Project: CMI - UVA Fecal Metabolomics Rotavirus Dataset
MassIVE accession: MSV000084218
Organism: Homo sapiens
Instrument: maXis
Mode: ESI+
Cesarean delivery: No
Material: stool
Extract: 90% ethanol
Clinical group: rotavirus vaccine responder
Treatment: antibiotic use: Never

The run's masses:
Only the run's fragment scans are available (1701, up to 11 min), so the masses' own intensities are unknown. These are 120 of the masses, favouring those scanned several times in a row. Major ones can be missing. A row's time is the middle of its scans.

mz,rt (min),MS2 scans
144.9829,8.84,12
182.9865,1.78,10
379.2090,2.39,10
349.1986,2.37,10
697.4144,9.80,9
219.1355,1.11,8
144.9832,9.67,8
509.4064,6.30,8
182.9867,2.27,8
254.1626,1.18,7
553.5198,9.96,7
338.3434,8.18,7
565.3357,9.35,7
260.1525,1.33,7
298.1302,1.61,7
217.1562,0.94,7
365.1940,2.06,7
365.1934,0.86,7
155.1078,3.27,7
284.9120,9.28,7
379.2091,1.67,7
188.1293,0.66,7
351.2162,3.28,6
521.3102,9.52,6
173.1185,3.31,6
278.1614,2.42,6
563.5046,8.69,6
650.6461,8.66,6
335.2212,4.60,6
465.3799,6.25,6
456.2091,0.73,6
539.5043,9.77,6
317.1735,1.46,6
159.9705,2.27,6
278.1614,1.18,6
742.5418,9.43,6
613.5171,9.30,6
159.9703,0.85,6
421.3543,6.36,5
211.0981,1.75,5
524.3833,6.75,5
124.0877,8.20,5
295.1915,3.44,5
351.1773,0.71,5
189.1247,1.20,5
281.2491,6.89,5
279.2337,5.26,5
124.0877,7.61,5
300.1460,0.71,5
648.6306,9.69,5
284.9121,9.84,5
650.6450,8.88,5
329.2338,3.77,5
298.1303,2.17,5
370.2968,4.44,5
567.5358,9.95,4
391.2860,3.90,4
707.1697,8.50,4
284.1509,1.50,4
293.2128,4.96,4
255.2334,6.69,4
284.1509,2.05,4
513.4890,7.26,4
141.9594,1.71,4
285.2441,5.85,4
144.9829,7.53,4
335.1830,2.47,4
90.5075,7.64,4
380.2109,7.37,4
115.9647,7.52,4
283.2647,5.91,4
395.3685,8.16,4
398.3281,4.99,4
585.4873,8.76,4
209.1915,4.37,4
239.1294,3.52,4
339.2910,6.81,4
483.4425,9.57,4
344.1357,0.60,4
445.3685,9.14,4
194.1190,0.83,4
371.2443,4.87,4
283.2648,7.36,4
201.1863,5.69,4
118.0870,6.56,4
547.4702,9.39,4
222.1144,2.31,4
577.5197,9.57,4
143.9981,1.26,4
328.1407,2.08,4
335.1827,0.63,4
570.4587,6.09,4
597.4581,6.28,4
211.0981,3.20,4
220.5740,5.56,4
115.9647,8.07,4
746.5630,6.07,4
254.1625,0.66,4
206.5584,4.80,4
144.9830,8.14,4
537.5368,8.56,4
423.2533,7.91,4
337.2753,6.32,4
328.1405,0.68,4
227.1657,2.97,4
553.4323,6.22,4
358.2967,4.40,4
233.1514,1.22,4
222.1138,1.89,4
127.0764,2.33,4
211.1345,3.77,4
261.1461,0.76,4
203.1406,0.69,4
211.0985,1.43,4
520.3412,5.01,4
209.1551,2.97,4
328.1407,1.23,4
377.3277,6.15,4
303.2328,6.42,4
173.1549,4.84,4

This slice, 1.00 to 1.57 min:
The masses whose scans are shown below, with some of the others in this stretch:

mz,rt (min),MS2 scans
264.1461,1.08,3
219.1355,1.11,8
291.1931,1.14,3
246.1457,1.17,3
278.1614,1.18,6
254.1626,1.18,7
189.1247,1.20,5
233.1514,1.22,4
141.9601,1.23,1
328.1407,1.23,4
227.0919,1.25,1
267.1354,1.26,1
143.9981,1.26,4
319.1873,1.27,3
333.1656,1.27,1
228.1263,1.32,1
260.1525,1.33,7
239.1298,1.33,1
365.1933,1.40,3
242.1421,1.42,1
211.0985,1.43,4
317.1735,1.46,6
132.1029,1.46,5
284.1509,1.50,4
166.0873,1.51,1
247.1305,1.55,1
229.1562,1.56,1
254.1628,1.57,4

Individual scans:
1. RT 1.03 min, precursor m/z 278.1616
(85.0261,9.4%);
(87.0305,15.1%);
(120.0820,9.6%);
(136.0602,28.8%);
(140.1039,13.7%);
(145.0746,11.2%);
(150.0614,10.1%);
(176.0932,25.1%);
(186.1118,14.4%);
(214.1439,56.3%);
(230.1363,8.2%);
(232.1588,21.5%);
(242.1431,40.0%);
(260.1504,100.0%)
The ion is C12H24NO6+. A better scan would help confirm this.

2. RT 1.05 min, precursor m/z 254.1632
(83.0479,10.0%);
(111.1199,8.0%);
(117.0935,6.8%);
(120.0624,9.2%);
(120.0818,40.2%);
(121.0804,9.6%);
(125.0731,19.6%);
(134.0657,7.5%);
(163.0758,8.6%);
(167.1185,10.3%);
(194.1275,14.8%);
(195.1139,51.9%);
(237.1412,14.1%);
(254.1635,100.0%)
Ion formula probably C11H20N5O2+. A better scan would help confirm this.
Ranked candidates for C11H19N5O2 [M+H]+:
  Verpacamide A, NC(N)=NCCCC1NC(=O)C2CCCN2C1=O: 0.24
  other: 0.76
Annotated peaks:
  m/z 120.0818 C8H10N+
  m/z 167.1185 C9H15N2O+ (C2H5N3O lost)
  m/z 195.1139 C10H15N2O2+ (CH5N3 lost)
  m/z 254.1635 precursor

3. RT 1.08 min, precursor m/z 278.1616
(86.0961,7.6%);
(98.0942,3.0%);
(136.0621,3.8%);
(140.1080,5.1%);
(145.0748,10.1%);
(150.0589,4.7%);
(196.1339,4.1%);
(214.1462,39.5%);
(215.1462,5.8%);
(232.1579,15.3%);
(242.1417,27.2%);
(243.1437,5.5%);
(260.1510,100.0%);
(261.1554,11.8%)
Ion formula probably C12H24NO6+. A better scan would help confirm this.
Annotated peaks:
  m/z 86.0961 C5H12N+
  m/z 140.1080 C8H14NO+
  m/z 196.1339 C11H18NO2+
  m/z 260.1510 C12H22NO5+ (H2O lost)

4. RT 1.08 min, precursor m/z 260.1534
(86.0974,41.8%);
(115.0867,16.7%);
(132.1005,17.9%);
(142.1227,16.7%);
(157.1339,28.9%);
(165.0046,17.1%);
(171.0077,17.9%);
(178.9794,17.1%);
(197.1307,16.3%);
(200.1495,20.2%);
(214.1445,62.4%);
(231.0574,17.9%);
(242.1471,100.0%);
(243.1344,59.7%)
By mass alone: 115.0867 C5H11N2O+, 86.0974 C5H12N+. Often a marker: 86.0974 (leucine or isoleucine immonium); isomers are possible.

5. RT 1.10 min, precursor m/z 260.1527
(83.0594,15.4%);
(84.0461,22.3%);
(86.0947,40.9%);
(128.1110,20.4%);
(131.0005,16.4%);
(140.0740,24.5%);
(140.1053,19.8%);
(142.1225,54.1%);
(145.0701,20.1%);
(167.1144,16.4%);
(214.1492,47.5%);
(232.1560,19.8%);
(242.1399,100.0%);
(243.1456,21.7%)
Mass differences fit C5H8O4 to 128.1110.

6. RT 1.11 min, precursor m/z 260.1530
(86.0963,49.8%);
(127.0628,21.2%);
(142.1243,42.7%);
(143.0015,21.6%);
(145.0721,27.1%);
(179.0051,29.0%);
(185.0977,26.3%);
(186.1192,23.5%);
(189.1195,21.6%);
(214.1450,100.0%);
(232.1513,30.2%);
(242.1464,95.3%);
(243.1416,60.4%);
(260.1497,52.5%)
By mass alone: 86.0963 C5H12N+. Often a marker: 86.0963 (leucine or isoleucine immonium); isomers are possible.

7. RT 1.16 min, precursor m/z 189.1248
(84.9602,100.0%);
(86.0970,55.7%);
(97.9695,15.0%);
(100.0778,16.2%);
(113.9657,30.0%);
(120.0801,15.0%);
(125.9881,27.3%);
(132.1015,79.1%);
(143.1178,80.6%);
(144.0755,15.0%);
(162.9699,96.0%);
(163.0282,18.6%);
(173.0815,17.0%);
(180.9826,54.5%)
Ion C8H17N2O3+, likely [M+H]+ of C8H16N2O3; structure open. Much of the strong signal is not assigned to this ion.

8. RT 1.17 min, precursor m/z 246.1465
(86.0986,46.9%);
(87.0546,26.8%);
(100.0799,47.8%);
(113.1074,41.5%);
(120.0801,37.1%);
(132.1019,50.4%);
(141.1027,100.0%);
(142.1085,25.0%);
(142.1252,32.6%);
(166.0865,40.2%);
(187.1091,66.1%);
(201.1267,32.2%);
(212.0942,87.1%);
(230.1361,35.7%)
Ion C10H20N3O4+, likely [M+H]+ of C10H19N3O4; structure open.

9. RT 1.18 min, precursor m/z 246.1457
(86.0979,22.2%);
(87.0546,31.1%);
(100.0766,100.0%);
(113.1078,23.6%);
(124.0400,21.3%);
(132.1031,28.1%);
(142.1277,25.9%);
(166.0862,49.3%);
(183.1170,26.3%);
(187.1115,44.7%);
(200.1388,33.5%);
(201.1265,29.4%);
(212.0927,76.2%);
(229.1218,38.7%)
[M+H]+ of C10H19N3O4; a weak lead is Asparaginyl-Isoleucine, CCC(C)C(NC(=O)C(N)CC(N)=O)C(=O)O or something close to it.

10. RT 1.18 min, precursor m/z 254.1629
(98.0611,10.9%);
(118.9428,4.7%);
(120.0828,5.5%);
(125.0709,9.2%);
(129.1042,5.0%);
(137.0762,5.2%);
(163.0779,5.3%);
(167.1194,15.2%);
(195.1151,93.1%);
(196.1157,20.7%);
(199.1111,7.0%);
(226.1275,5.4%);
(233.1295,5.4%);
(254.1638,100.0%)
Ion formula probably C11H20N5O2+. A better scan would help confirm this.

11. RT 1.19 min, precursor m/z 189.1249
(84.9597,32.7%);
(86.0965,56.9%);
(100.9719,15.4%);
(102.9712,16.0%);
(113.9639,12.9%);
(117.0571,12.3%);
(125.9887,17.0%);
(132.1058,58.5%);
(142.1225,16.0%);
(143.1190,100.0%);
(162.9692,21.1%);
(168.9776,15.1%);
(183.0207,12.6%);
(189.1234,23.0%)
Ion C8H17N2O3+, likely [M+H]+ of C8H16N2O3; structure open. Much of the strong signal is not assigned to this ion.

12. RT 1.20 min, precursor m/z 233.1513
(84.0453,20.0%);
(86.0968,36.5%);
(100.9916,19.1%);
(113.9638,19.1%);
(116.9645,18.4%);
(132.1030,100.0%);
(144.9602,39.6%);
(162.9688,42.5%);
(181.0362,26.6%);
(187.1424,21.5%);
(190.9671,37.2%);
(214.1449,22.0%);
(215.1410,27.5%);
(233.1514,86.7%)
Ion formula probably C10H21N2O4+.

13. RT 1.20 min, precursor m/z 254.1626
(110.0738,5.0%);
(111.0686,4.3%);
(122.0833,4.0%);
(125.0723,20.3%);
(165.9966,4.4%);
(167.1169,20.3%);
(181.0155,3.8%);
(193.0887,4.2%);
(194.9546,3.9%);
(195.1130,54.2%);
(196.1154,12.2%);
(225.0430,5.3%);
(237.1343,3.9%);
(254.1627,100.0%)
Ion formula probably C11H20N5O2+. A better scan would help confirm this.
Ranked candidates for C11H19N5O2 [M+H]+:
  Verpacamide A, NC(N)=NCCCC1NC(=O)C2CCCN2C1=O: 0.24
  other: 0.76
Annotated peaks:
  m/z 125.0723 C6H9N2O+
  m/z 167.1169 C7H13N5+•
  m/z 254.1627 precursor

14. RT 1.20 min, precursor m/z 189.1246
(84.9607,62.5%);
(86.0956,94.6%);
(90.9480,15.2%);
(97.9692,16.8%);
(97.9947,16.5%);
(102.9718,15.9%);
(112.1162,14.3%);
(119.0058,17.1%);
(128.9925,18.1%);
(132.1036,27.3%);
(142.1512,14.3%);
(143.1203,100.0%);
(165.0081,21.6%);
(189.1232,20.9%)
Ion C8H17N2O3+, likely [M+H]+ of C8H16N2O3; structure open. Much of the strong signal is not assigned to this ion.

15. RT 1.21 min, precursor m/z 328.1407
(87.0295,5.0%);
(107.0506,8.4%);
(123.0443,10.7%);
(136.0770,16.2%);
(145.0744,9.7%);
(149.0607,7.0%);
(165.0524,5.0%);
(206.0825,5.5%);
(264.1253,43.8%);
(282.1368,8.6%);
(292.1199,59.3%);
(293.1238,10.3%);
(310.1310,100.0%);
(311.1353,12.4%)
Ion C15H22NO7+, likely [M+H]+ of C15H21NO7; structure open.
Annotated peaks:
  m/z 107.0506 C7H7O+
  m/z 123.0443 C7H7O2+
  m/z 136.0770 C8H10NO+
  m/z 149.0607 C9H9O2+
  m/z 206.0825 C11H12NO3+
  m/z 264.1253 C14H18NO4+ (CH2O2 + H2O lost)
  m/z 282.1368 C14H20NO5+ (CH2O2 lost)
  m/z 292.1199 C15H18NO5+ (2 H2O lost)
  m/z 310.1310 C15H20NO6+ (H2O lost)

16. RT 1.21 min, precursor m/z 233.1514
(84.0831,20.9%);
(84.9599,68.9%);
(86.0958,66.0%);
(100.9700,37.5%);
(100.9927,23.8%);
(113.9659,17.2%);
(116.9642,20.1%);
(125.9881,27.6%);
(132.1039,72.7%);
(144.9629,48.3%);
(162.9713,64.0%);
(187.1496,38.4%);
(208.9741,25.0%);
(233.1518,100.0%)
The ion is C10H21N2O4+. A better scan would help confirm this. Much of the strong signal is not assigned to this ion.

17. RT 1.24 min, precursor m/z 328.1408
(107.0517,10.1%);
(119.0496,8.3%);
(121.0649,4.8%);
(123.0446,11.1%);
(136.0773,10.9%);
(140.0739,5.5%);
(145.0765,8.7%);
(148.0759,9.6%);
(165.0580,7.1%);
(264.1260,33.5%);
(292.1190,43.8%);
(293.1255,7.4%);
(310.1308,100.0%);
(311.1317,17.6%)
Ion C15H22NO7+, likely [M+H]+ of C15H21NO7; structure open.
Annotated peaks:
  m/z 119.0496 C8H7O+
  m/z 121.0649 C8H9O+
  m/z 123.0446 C7H7O2+
  m/z 136.0773 C8H10NO+
  m/z 148.0759 C9H10NO+
  m/z 264.1260 C14H18NO4+ (CH2O2 + H2O lost)
  m/z 292.1190 C15H18NO5+ (2 H2O lost)
  m/z 310.1308 C15H20NO6+ (H2O lost)

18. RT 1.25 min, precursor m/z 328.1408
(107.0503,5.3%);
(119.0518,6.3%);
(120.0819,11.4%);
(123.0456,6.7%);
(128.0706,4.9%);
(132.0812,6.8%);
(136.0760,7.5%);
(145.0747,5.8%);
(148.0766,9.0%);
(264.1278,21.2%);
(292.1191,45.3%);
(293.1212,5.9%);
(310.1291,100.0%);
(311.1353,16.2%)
Ion C15H22NO7+, likely [M+H]+ of C15H21NO7; structure open.
Annotated peaks:
  m/z 107.0503 C7H7O+
  m/z 120.0819 C8H10N+
  m/z 123.0456 C7H7O2+
  m/z 128.0706 C6H10NO2+
  m/z 132.0812 C9H10N+
  m/z 136.0760 C8H10NO+
  m/z 148.0766 C9H10NO+
  m/z 292.1191 C15H18NO5+ (2 H2O lost)
  m/z 310.1291 C15H20NO6+ (H2O lost)

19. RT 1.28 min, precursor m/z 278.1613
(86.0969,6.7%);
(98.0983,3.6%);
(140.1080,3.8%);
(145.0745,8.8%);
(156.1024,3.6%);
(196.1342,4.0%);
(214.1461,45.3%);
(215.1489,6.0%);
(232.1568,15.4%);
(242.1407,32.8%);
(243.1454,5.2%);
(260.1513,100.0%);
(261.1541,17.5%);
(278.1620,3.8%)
Ion C12H24NO6+, likely [M+H]+ of C12H23NO6; structure open.
Annotated peaks:
  m/z 86.0969 C5H12N+
  m/z 214.1461 C11H20NO3+ (CH2O2 + H2O lost)
  m/z 232.1568 C11H22NO4+ (CH2O2 lost)
  m/z 242.1407 C12H20NO4+ (2 H2O lost)
  m/z 260.1513 C12H22NO5+ (H2O lost)
  m/z 278.1620 precursor

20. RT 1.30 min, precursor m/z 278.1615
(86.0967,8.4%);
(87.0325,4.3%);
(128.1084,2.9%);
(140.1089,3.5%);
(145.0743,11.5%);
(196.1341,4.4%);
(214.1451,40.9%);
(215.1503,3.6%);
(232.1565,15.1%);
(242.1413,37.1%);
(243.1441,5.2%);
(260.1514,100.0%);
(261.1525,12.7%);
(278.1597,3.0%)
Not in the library, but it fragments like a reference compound (CC(C)CC(NC(C=O)C(O)C(O)C(O)CO)C(=O)O) offset by -15.9949 = -O. (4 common, 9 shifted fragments) That gives C12H23NO6 ([M+H]+). The scaffold is a hypothesis.
Annotated peaks:
  m/z 86.0967 C5H12N+
  m/z 128.1084 C7H14NO+
  m/z 196.1341 C11H18NO2+
  m/z 214.1451 C11H20NO3+ (CH2O2 + H2O lost)
  m/z 232.1565 C11H22NO4+ (CH2O2 lost)
  m/z 242.1413 C12H20NO4+ (2 H2O lost)
  m/z 260.1514 C12H22NO5+ (H2O lost)
  m/z 278.1597 precursor

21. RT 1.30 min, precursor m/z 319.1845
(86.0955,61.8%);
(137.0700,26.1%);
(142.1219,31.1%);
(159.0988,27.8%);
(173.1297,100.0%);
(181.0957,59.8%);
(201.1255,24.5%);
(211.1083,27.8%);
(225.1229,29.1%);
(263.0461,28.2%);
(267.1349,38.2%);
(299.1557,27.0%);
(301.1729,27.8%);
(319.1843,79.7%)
No confident match or formula.

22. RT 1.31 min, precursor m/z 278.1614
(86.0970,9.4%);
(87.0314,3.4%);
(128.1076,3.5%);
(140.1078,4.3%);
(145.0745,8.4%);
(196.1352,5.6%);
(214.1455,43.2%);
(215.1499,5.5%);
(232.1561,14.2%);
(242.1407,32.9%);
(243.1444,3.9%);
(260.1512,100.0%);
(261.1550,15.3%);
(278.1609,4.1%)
Ion C12H24NO6+, likely [M+H]+ of C12H23NO6; structure open.
Annotated peaks:
  m/z 86.0970 C5H12N+
  m/z 140.1078 C8H14NO+
  m/z 196.1352 C11H18NO2+
  m/z 214.1455 C11H20NO3+ (CH2O2 + H2O lost)
  m/z 232.1561 C11H22NO4+ (CH2O2 lost)
  m/z 242.1407 C12H20NO4+ (2 H2O lost)
  m/z 260.1512 C12H22NO5+ (H2O lost)
  m/z 278.1609 precursor

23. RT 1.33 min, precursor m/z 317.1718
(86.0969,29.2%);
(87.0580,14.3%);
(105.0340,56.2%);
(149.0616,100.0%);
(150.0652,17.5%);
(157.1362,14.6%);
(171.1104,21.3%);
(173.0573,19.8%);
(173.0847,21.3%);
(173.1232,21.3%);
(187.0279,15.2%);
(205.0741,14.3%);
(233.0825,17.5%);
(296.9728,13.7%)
By mass alone: 86.0969 C5H12N+. Often a marker: 86.0969 (leucine or isoleucine immonium); isomers are possible.

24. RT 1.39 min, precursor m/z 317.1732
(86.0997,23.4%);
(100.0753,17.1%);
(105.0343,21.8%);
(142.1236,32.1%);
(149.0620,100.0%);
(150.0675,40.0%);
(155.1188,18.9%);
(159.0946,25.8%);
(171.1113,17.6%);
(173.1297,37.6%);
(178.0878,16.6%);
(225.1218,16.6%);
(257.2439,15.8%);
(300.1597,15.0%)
Mass differences fit C6H10O5 to 155.1188. By mass alone: 173.1297 C8H17N2O2+, 155.1188 C8H15N2O+, 142.1236 C8H16NO+.

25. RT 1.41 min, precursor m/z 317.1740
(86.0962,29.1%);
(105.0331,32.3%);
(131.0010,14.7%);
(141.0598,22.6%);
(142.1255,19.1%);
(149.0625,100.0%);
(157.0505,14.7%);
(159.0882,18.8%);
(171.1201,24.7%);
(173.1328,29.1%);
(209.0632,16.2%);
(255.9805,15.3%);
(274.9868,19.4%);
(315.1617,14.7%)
By mass alone: 173.1328 C13H17+, 86.0962 C5H12N+. Often a marker: 86.0962 (leucine or isoleucine immonium); isomers are possible.

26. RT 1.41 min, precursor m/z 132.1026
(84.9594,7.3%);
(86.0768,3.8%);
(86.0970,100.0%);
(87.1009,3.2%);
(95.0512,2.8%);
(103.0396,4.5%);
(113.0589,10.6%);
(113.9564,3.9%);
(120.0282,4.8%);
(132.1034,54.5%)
[M+H]+ of C6H13NO2; a weak lead is Leucine, CC(C)CC(N)C(=O)O or something close to it. Class: Carboxylic acids and derivatives.
Annotated peaks:
  m/z 86.0970 C5H12N+ (CH2O2 lost)
  m/z 132.1034 precursor

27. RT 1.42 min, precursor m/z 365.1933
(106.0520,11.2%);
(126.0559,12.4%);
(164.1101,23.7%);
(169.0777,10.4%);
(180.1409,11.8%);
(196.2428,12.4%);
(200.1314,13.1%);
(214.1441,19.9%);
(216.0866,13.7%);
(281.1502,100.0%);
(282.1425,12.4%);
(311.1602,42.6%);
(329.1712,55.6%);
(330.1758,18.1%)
The ion is C15H29N2O8+. A better scan would help confirm this.
Annotated peaks:
  m/z 126.0559 C6H8NO2+
  m/z 169.0777 C11H9N2+
  m/z 200.1314 C13H16N2+•
  m/z 214.1441 C11H20NO3+
  m/z 281.1502 C14H21N2O4+
  m/z 329.1712 C15H25N2O6+ (2 H2O lost)

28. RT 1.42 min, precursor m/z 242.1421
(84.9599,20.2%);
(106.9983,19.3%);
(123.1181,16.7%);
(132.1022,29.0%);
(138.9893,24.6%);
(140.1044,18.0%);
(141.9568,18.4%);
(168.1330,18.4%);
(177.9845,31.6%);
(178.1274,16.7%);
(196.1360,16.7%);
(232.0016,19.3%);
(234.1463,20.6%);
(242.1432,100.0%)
Mass differences fit CH2O2 to 196.1360. By mass alone: 123.1181 C9H15+.

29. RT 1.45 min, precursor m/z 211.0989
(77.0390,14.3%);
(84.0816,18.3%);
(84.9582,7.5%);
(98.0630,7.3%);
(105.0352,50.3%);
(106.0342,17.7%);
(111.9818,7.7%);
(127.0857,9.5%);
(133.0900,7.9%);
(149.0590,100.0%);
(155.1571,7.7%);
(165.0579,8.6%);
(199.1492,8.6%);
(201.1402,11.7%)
By mass alone: 84.0816 C5H10N+, 77.0390 C6H5+. Often a marker: 84.0816 (lysine or pipecolate immonium); isomers are possible.

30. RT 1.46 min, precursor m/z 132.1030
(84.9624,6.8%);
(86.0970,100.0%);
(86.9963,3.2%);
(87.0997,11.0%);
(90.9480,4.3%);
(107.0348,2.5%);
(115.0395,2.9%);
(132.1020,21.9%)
[M+H]+ of C6H13NO2; a weak lead is Leucine, CC(C)CC(N)C(=O)O or something close to it. Class: Carboxylic acids and derivatives.
Annotated peaks:
  m/z 86.0970 C5H12N+ (CH2O2 lost)
  m/z 132.1020 precursor

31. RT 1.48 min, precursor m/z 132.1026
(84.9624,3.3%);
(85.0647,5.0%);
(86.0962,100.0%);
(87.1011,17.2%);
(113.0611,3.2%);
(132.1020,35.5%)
[M+H]+ of C6H13NO2; a weak lead is Leucine, CC(C)CC(N)C(=O)O or something close to it. Class: Carboxylic acids and derivatives.
Annotated peaks:
  m/z 85.0647 C5H9O+ (CH5NO lost)
  m/z 86.0962 C5H12N+ (CH2O2 lost)
  m/z 132.1020 precursor

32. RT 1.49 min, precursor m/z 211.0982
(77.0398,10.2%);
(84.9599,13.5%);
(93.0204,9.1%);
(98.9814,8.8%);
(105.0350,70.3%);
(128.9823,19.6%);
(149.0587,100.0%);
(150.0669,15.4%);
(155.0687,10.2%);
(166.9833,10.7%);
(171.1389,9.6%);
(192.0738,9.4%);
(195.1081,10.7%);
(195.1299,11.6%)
The ion is C11H15O4+. A better scan would help confirm this.

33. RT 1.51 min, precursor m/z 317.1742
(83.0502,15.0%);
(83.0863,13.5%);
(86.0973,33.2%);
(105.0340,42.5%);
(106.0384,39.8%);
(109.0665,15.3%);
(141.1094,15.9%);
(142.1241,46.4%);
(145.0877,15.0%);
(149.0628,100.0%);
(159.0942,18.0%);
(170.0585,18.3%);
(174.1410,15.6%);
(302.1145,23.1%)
By mass alone: 142.1241 C8H16NO+, 86.0973 C5H12N+, 83.0863 C6H11+, 83.0502 C5H7O+. Often a marker: 86.0973 (leucine or isoleucine immonium); isomers are possible.

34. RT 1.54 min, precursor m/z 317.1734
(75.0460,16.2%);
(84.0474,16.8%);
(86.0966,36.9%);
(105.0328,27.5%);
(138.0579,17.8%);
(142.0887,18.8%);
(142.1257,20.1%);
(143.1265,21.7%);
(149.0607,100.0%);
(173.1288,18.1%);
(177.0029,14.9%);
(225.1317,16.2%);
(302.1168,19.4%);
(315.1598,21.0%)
By mass alone: 86.0966 C5H12N+. Often a marker: 86.0966 (leucine or isoleucine immonium); isomers are possible.

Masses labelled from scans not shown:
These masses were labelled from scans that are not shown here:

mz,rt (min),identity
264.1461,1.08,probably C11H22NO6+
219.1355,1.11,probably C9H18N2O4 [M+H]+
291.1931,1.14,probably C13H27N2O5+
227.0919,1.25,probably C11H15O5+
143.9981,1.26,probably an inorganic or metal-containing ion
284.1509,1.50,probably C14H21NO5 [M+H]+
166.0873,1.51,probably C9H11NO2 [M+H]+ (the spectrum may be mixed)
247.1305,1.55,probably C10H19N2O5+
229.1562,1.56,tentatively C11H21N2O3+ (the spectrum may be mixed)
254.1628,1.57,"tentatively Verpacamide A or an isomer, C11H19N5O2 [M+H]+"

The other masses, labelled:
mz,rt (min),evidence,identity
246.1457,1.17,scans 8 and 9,"tentatively Asparaginyl-Isoleucine or an isomer, C10H19N3O4 [M+H]+"
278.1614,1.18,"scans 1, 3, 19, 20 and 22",probably C12H23NO6 [M+H]+
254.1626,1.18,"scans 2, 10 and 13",tentatively C11H20N5O2+
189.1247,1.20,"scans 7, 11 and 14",probably C8H16N2O3 [M+H]+ (the spectrum may be mixed)
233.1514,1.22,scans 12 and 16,tentatively C10H21N2O4+
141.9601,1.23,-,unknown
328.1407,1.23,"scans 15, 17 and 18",probably C15H21NO7 [M+H]+
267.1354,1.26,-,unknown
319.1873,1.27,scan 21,unknown
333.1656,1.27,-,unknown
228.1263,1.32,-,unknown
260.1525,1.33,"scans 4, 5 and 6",unknown
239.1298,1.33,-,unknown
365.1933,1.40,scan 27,probably C15H29N2O8+
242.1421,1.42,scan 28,unknown
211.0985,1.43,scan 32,probably C11H15O4+
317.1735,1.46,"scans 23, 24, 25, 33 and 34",unknown
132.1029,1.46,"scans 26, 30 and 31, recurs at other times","tentatively Leucine or an isomer, C6H13NO2 [M+H]+ (perhaps background, or a peak's tail)"